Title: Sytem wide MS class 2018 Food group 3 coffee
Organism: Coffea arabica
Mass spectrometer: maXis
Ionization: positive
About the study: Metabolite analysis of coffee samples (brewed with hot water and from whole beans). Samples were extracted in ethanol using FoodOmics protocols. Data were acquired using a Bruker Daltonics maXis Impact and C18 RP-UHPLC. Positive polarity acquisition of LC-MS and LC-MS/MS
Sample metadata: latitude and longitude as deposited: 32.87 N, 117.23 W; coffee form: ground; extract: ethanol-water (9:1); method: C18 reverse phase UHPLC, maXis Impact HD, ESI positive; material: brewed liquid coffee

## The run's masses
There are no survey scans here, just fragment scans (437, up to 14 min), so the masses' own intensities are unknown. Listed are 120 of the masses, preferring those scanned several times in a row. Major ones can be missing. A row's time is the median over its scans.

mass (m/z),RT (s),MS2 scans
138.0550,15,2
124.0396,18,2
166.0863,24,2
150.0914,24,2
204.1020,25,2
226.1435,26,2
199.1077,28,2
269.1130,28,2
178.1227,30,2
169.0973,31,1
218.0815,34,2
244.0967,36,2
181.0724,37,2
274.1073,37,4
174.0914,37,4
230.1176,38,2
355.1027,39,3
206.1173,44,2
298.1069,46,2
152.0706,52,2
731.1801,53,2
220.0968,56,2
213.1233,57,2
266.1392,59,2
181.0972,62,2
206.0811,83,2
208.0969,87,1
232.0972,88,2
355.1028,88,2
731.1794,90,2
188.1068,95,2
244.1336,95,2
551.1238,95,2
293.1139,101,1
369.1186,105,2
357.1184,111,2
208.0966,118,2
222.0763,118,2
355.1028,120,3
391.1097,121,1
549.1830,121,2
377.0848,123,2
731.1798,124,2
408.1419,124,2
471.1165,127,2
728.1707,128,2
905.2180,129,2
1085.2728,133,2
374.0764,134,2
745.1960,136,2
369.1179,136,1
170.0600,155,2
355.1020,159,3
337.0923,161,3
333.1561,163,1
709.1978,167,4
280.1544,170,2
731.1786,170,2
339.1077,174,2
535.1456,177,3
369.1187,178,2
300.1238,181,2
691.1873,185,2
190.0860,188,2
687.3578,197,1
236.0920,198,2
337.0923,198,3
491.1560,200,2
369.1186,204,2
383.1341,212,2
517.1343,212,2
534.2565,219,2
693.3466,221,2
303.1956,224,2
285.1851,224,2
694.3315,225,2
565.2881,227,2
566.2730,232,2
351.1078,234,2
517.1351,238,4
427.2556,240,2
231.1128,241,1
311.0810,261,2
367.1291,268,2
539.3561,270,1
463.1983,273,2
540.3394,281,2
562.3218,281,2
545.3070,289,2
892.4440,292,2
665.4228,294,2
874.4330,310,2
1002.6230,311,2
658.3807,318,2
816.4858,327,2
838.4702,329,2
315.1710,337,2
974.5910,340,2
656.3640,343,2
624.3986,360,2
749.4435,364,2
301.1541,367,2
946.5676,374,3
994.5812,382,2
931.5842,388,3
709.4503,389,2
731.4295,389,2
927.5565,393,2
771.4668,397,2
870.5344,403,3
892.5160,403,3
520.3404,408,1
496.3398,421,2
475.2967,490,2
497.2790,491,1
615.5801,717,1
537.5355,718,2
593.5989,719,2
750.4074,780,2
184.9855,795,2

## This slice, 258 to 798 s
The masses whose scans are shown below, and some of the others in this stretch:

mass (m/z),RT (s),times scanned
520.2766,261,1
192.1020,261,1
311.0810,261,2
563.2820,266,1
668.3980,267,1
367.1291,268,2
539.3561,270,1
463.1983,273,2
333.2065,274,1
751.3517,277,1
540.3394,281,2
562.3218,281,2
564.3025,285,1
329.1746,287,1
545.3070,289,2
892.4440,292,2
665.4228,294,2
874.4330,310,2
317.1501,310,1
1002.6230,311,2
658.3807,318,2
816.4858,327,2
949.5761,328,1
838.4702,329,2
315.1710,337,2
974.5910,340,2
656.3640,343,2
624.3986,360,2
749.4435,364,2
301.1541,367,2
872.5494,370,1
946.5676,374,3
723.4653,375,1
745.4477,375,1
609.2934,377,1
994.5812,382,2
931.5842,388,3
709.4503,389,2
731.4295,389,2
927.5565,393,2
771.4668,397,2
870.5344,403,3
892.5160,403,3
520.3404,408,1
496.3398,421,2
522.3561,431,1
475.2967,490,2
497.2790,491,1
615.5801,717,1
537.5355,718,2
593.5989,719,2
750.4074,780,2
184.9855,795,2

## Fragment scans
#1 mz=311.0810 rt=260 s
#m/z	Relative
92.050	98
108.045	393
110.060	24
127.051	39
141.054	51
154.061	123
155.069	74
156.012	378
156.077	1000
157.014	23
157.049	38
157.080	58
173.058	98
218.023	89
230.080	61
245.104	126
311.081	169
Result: Likely Sulfadimethoxine, COc1cc(NS(=O)(=O)c2ccc(N)cc2)nc(OC)n1 (C12H14N4O4S, [M+H]+). Confidence 0.79. Likely class: Benzene and substituted derivatives.
Peak formulas, by exact mass:
  m/z 92.050 C6H6N+
  m/z 108.045 C6H6NO+
  m/z 154.061 C6H8N3O2+ (C6H7NO2S lost)
  m/z 156.012 C6H6NO2S+ (C6H9N3O2 lost)
  m/z 156.077 C6H10N3O2+ (C6H5NO2S lost)
  m/z 218.023 C6H8N3O4S+ (C6H7N lost)
  m/z 245.104 C12H13N4O2+ (H2O2S lost)
  m/z 311.081 C12H15N4O4S+ precursor
Candidates for C12H14N4O4S [M+H]+, with the chance of each:
  Sulfadimethoxine, COc1cc(NS(=O)(=O)c2ccc(N)cc2)nc(OC)n1 (79%)
  sulphamoprine, COc1cc(OC)nc(NS(=O)(=O)c2ccc(N)cc2)n1 (9%)
  Sulfadoxine, COc1ncnc(NS(=O)(=O)c2ccc(N)cc2)c1OC (5%)
  something else (7%)

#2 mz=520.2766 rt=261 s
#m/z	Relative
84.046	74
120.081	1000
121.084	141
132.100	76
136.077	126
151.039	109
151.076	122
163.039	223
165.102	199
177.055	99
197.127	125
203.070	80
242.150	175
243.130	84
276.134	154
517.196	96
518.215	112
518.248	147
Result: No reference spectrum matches. No formula scored well. Fragments with one fitting formula: 151.076 C9H11O2+, 120.081 C8H10N+. Commonly read as 120.081 (phenylalanine immonium), though other structures fit.

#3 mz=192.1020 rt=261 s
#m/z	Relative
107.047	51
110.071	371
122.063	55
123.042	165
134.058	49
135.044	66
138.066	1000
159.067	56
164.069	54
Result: Tentative composition C11H14NO2+. This spectrum alone may not be enough to confirm it. Some main peaks are unassigned, so the spectrum may be mixed.

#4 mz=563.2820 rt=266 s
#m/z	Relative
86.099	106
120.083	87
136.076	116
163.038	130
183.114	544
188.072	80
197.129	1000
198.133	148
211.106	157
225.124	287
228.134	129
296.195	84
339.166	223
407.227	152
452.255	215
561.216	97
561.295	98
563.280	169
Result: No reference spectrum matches. No formula scored well. Fragments with one fitting formula: 136.076 C8H10NO+.

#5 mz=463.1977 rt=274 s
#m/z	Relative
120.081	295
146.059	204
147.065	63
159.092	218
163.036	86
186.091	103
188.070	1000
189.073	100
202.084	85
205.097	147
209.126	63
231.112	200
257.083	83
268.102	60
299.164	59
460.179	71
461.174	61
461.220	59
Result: Likely formula C25H26N4O5 ([M+H]+, ion C25H27N4O5+). Confidence 0.87. Likely class: Carboxylic acids and derivatives.
Peak formulas, by exact mass:
  m/z 120.081 C8H10N+
  m/z 146.059 C7H6N4+•
  m/z 159.092 C10H11N2+
  m/z 186.091 C12H12NO+
  m/z 188.070 C11H10NO2+
  m/z 205.097 C11H13N2O2+
  m/z 257.083 C16H9N4+
  m/z 299.164 C19H23O3+ (C6H4N4O2 lost)
Candidates for C25H26N4O5 [M+H]+, with the chance of each:
  O=C1CCC(C(=O)NC(Cc2ccccc2)C(=O)NC(Cc2c[nH]c3ccccc23)C(=O)O)N1 (in silico) (18%)
  O=C(CCC1NC(=O)C(Cc2ccccc2)NC1=O)NC(Cc1c[nH]c2ccccc12)C(=O)O (10%)
  something else (72%)

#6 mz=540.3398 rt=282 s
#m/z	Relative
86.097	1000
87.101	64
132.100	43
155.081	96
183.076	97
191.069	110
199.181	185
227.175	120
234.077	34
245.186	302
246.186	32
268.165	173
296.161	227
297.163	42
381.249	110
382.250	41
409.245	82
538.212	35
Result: Likely formula C26H45N5O7 ([M+H]+, ion C26H46N5O7+). Confidence 0.89. Likely class: Polypeptides.
Peak formulas, by exact mass:
  m/z 86.097 C5H12N+
  m/z 155.081 C7H11N2O2+
  m/z 183.076 C8H11N2O3+
  m/z 191.069 C9H9N3O2+•
  m/z 199.181 C11H23N2O+
  m/z 227.175 C12H23N2O2+
  m/z 245.186 C12H25N2O3+
  m/z 296.161 C14H22N3O4+
  m/z 409.245 C20H33N4O5+ (C6H13NO2 lost)

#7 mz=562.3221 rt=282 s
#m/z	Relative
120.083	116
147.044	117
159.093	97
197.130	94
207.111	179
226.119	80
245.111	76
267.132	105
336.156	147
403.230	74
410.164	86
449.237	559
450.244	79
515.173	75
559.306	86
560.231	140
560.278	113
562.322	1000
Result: Appears at about the same time as scan 6, and the two masses fit one molecule, C26H45N5O7, as [M+H]+ there and [M+Na]+ here. The ion is then C26H45N5NaO7+.
Peak formulas, by exact mass:
  m/z 147.044 C9H7O2+
  m/z 207.111 C9H16N2NaO2+
  m/z 226.119 C10H16N3O3+
  m/z 245.111 C8H18N2NaO5+
  m/z 267.132 C11H20N2NaO4+
  m/z 336.156 C16H22N3O5+
  m/z 449.237 C20H34N4NaO6+ (C6H11NO lost)
  m/z 562.322 C26H45N5NaO7+ precursor

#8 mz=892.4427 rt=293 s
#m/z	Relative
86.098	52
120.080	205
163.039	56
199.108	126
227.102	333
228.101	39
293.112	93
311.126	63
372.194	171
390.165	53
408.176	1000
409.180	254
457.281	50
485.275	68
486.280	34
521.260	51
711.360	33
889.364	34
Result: Likely formula C45H61N7O12 ([M+H]+, ion C45H62N7O12+). Confidence 0.77.
Peak formulas, by exact mass:
  m/z 120.080 C8H10N+
  m/z 163.039 C9H7O3+
  m/z 199.108 C9H15N2O3+
  m/z 227.102 C8H13N5O3+•
  m/z 311.126 C15H15N6O2+
  m/z 372.194 C21H22N7+
  m/z 485.275 C25H41O9+

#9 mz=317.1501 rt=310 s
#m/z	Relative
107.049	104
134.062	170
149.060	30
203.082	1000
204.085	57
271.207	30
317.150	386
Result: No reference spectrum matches. Ranked ion formulas (unconfirmed): C17H21N2O4+ 0.41.

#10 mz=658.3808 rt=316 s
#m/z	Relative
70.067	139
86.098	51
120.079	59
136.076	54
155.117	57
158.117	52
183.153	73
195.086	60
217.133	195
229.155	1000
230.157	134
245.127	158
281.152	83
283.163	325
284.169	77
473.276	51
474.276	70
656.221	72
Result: Likely formula C34H51N5O8 ([M+H]+, ion C34H52N5O8+). Confidence 0.73.
Peak formulas, by exact mass:
  m/z 136.076 C8H10NO+
  m/z 155.117 C8H15N2O+
  m/z 158.117 C8H16NO2+
  m/z 195.086 C7H15O6+
  m/z 217.133 C11H15N5+•
  m/z 229.155 C11H21N2O3+
  m/z 473.276 C25H37N4O5+ (C9H15NO3 lost)

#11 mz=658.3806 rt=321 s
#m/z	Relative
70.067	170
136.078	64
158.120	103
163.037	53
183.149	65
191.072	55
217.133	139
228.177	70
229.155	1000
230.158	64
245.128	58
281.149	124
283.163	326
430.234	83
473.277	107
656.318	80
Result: Likely formula C34H51N5O8 ([M+H]+, ion C34H52N5O8+). Confidence 0.73.
Peak formulas, by exact mass:
  m/z 183.149 C10H19N2O+
  m/z 217.133 C13H17N2O+
  m/z 229.155 C11H21N2O3+
  m/z 245.128 C14H17N2O2+
  m/z 281.149 C12H19N5O3+•
  m/z 430.234 C23H32N3O5+
  m/z 473.277 C25H37N4O5+ (C9H15NO3 lost)

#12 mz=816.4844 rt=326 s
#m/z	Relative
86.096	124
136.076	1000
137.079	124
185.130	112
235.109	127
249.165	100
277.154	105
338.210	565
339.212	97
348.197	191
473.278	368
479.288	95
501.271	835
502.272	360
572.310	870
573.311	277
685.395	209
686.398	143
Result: Likely formula C41H65N7O10 ([M+H]+, ion C41H66N7O10+). Confidence 0.75.
Peak formulas, by exact mass:
  m/z 86.096 C5H12N+
  m/z 136.076 C8H10NO+
  m/z 277.154 C15H21N2O3+
  m/z 348.197 C23H26NO2+
  m/z 572.310 C29H42N5O7+

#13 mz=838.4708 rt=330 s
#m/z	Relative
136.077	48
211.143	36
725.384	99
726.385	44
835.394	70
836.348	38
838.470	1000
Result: Comes out with scan 12, and the two masses fit one molecule, C41H65N7O10, as [M+H]+ there and [M+Na]+ here. The ion is then C41H65N7NaO10+.
Peak formulas, by exact mass:
  m/z 136.077 C8H10NO+
  m/z 211.143 C9H20N2NaO2+
  m/z 725.384 C35H54N6NaO9+ (C6H11NO lost)
  m/z 838.470 C41H65N7NaO10+ precursor

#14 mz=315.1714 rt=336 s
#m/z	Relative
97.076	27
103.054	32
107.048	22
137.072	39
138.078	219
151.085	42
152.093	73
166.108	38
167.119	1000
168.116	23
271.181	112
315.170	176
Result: Tentative composition C18H23N2O3+. Confidence 0.59.
Peak formulas, by exact mass:
  m/z 138.078 C7H10N2O+•
  m/z 167.119 C9H15N2O+ (C9H8O2 lost)
  m/z 271.181 C17H23N2O+ (CO2 lost)
  m/z 315.170 C18H23N2O3+ precursor

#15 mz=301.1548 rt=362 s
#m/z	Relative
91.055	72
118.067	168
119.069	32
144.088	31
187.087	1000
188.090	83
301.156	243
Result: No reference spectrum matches. Ranked ion formulas (unconfirmed): C17H21N2O3+ 0.65. If right, neutral C17H20N2O3, [M+H]+.

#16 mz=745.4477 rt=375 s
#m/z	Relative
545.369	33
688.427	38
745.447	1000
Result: Tentative composition C36H62N6NaO9+. This ion alone may not settle the call. Confidence 0.70.

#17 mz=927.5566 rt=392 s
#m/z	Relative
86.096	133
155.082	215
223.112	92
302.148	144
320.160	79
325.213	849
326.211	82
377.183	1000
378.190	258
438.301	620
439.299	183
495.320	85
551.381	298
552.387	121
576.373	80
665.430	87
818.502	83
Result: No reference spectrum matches. No formula scored well. Fragments with one fitting formula: 155.082 C7H11N2O2+, 86.096 C5H12N+.

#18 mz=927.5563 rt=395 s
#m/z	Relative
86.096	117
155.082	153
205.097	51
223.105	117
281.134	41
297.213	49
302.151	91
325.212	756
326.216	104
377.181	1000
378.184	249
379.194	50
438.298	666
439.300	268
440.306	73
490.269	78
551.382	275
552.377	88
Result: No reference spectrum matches. No formula scored well. Fragments with one fitting formula: 155.082 C7H11N2O2+, 86.096 C5H12N+.

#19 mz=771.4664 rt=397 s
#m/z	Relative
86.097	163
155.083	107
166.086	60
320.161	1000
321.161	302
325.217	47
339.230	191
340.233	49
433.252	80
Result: Tentative composition C40H63N6O9+. Confidence 0.60.
Peak formulas, by exact mass:
  m/z 86.097 C5H12N+
  m/z 166.086 C9H12NO2+
  m/z 320.161 C16H22N3O4+
  m/z 325.217 C22H29O2+
  m/z 339.230 C19H27N6+

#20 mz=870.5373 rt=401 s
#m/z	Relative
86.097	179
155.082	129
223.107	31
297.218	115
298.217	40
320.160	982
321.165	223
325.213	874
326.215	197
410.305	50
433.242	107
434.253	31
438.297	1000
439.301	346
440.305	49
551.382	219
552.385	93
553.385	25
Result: Tentative composition C45H72N7O10+. Confidence 0.64.
Peak formulas, by exact mass:
  m/z 86.097 C5H12N+
  m/z 155.082 C7H11N2O2+
  m/z 297.218 C16H29N2O3+
  m/z 298.217 C20H28NO+
  m/z 320.160 C16H22N3O4+
  m/z 325.213 C17H29N2O4+
  m/z 433.242 C19H35N3O8+•
  m/z 551.382 C29H51N4O6+

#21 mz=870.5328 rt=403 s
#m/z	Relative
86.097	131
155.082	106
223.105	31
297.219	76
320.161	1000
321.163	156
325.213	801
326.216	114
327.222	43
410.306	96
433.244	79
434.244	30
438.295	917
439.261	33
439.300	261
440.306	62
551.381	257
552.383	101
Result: Tentative composition C45H72N7O10+. Confidence 0.64.
Peak formulas, by exact mass:
  m/z 86.097 C5H12N+
  m/z 155.082 C7H11N2O2+
  m/z 320.161 C16H22N3O4+
  m/z 325.213 C17H29N2O4+
  m/z 410.306 C27H40NO2+

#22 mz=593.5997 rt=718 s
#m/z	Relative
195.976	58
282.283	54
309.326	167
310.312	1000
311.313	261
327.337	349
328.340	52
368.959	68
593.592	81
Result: The ion is C38H77N2O2+.

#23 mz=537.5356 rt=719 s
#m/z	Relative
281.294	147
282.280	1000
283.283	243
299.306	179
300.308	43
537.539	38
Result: Tentatively N-[2-(hexadecanoylamino)ethyl]hexadecanamide, CCCCCCCCCCCCCCCC(=O)NCCNC(=O)CCCCCCCCCCCCCCC or a related isomer (C34H68N2O2, [M+H]+). Confidence 0.68. Likely class: Fatty Acyls.
Peak formulas, by exact mass:
  m/z 282.280 C18H36NO+
  m/z 299.306 C18H39N2O+
  m/z 537.539 C34H69N2O2+ precursor

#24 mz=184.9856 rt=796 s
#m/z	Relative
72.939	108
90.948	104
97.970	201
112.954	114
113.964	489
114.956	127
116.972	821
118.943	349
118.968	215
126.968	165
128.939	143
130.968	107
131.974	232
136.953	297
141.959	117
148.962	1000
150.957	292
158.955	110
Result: Likely inorganic or metal-containing ion. Confidence 0.80.

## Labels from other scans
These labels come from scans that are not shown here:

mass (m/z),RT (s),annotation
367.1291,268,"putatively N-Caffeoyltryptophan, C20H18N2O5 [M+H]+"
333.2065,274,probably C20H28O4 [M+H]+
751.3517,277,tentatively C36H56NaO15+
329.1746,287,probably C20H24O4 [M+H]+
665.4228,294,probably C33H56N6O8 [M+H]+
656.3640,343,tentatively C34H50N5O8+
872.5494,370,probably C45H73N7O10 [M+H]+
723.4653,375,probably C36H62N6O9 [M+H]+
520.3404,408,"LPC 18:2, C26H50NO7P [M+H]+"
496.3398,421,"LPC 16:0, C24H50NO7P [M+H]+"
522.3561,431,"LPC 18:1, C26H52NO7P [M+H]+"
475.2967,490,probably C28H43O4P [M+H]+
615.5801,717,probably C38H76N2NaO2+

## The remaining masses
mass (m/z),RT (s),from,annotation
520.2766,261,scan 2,unknown
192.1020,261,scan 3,tentatively C11H14NO2+ (the spectrum may be mixed)
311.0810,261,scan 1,"likely Sulfadimethoxine, C12H14N4O4S [M+H]+, often an added standard"
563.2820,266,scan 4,unknown
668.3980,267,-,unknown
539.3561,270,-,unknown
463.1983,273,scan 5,probably C25H26N4O5 [M+H]+
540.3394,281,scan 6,probably C26H45N5O7 [M+H]+
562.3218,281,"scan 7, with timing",probably [M+Na]+ of the molecule that gives 540.3394 (C26H45N5O7)
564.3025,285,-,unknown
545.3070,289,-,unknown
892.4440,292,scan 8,probably C45H61N7O12 [M+H]+
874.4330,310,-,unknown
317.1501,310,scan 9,unknown
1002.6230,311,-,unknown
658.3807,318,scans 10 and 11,probably C34H51N5O8 [M+H]+
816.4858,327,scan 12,probably C41H65N7O10 [M+H]+
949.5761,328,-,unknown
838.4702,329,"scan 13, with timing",probably [M+Na]+ of the molecule that gives 816.4858 (C41H65N7O10)
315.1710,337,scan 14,tentatively C18H23N2O3+
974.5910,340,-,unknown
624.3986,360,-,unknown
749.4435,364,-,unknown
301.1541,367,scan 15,unknown
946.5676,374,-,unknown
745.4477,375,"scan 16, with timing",probably [M+Na]+ of the molecule that gives 723.4653 (C36H62N6O9)
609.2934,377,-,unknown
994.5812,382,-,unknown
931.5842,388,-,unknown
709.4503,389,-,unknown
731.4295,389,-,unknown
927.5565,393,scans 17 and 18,unknown
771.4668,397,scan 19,tentatively C40H63N6O9+
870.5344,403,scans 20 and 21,tentatively C45H72N7O10+
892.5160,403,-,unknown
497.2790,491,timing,probably [M+Na]+ of the molecule that gives 475.2967 (C28H43O4P)
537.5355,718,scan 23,"tentatively N-[2-(hexadecanoylamino)ethyl]hexadecanamide or an isomer, C34H68N2O2 [M+H]+, usually a lab contaminant"
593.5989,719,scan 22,probably C38H77N2O2+
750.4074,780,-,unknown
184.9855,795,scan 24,probably an inorganic or metal-containing ion

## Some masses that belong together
- At 281 s, 2 masses probably come from one molecule, C26H45N5O7: 540.3394 [M+H]+ and 562.3218 [M+Na]+.
- At 327 s, 2 masses probably come from one molecule, C41H65N7O10: 816.4858 [M+H]+ and 838.4702 [M+Na]+.
- At 375 s, 2 masses probably come from one molecule, C36H62N6O9: 723.4653 [M+H]+ and 745.4477 [M+Na]+.
- At 490 s, 2 masses probably come from one molecule, C28H43O4P: 475.2967 [M+H]+ and 497.2790 [M+Na]+.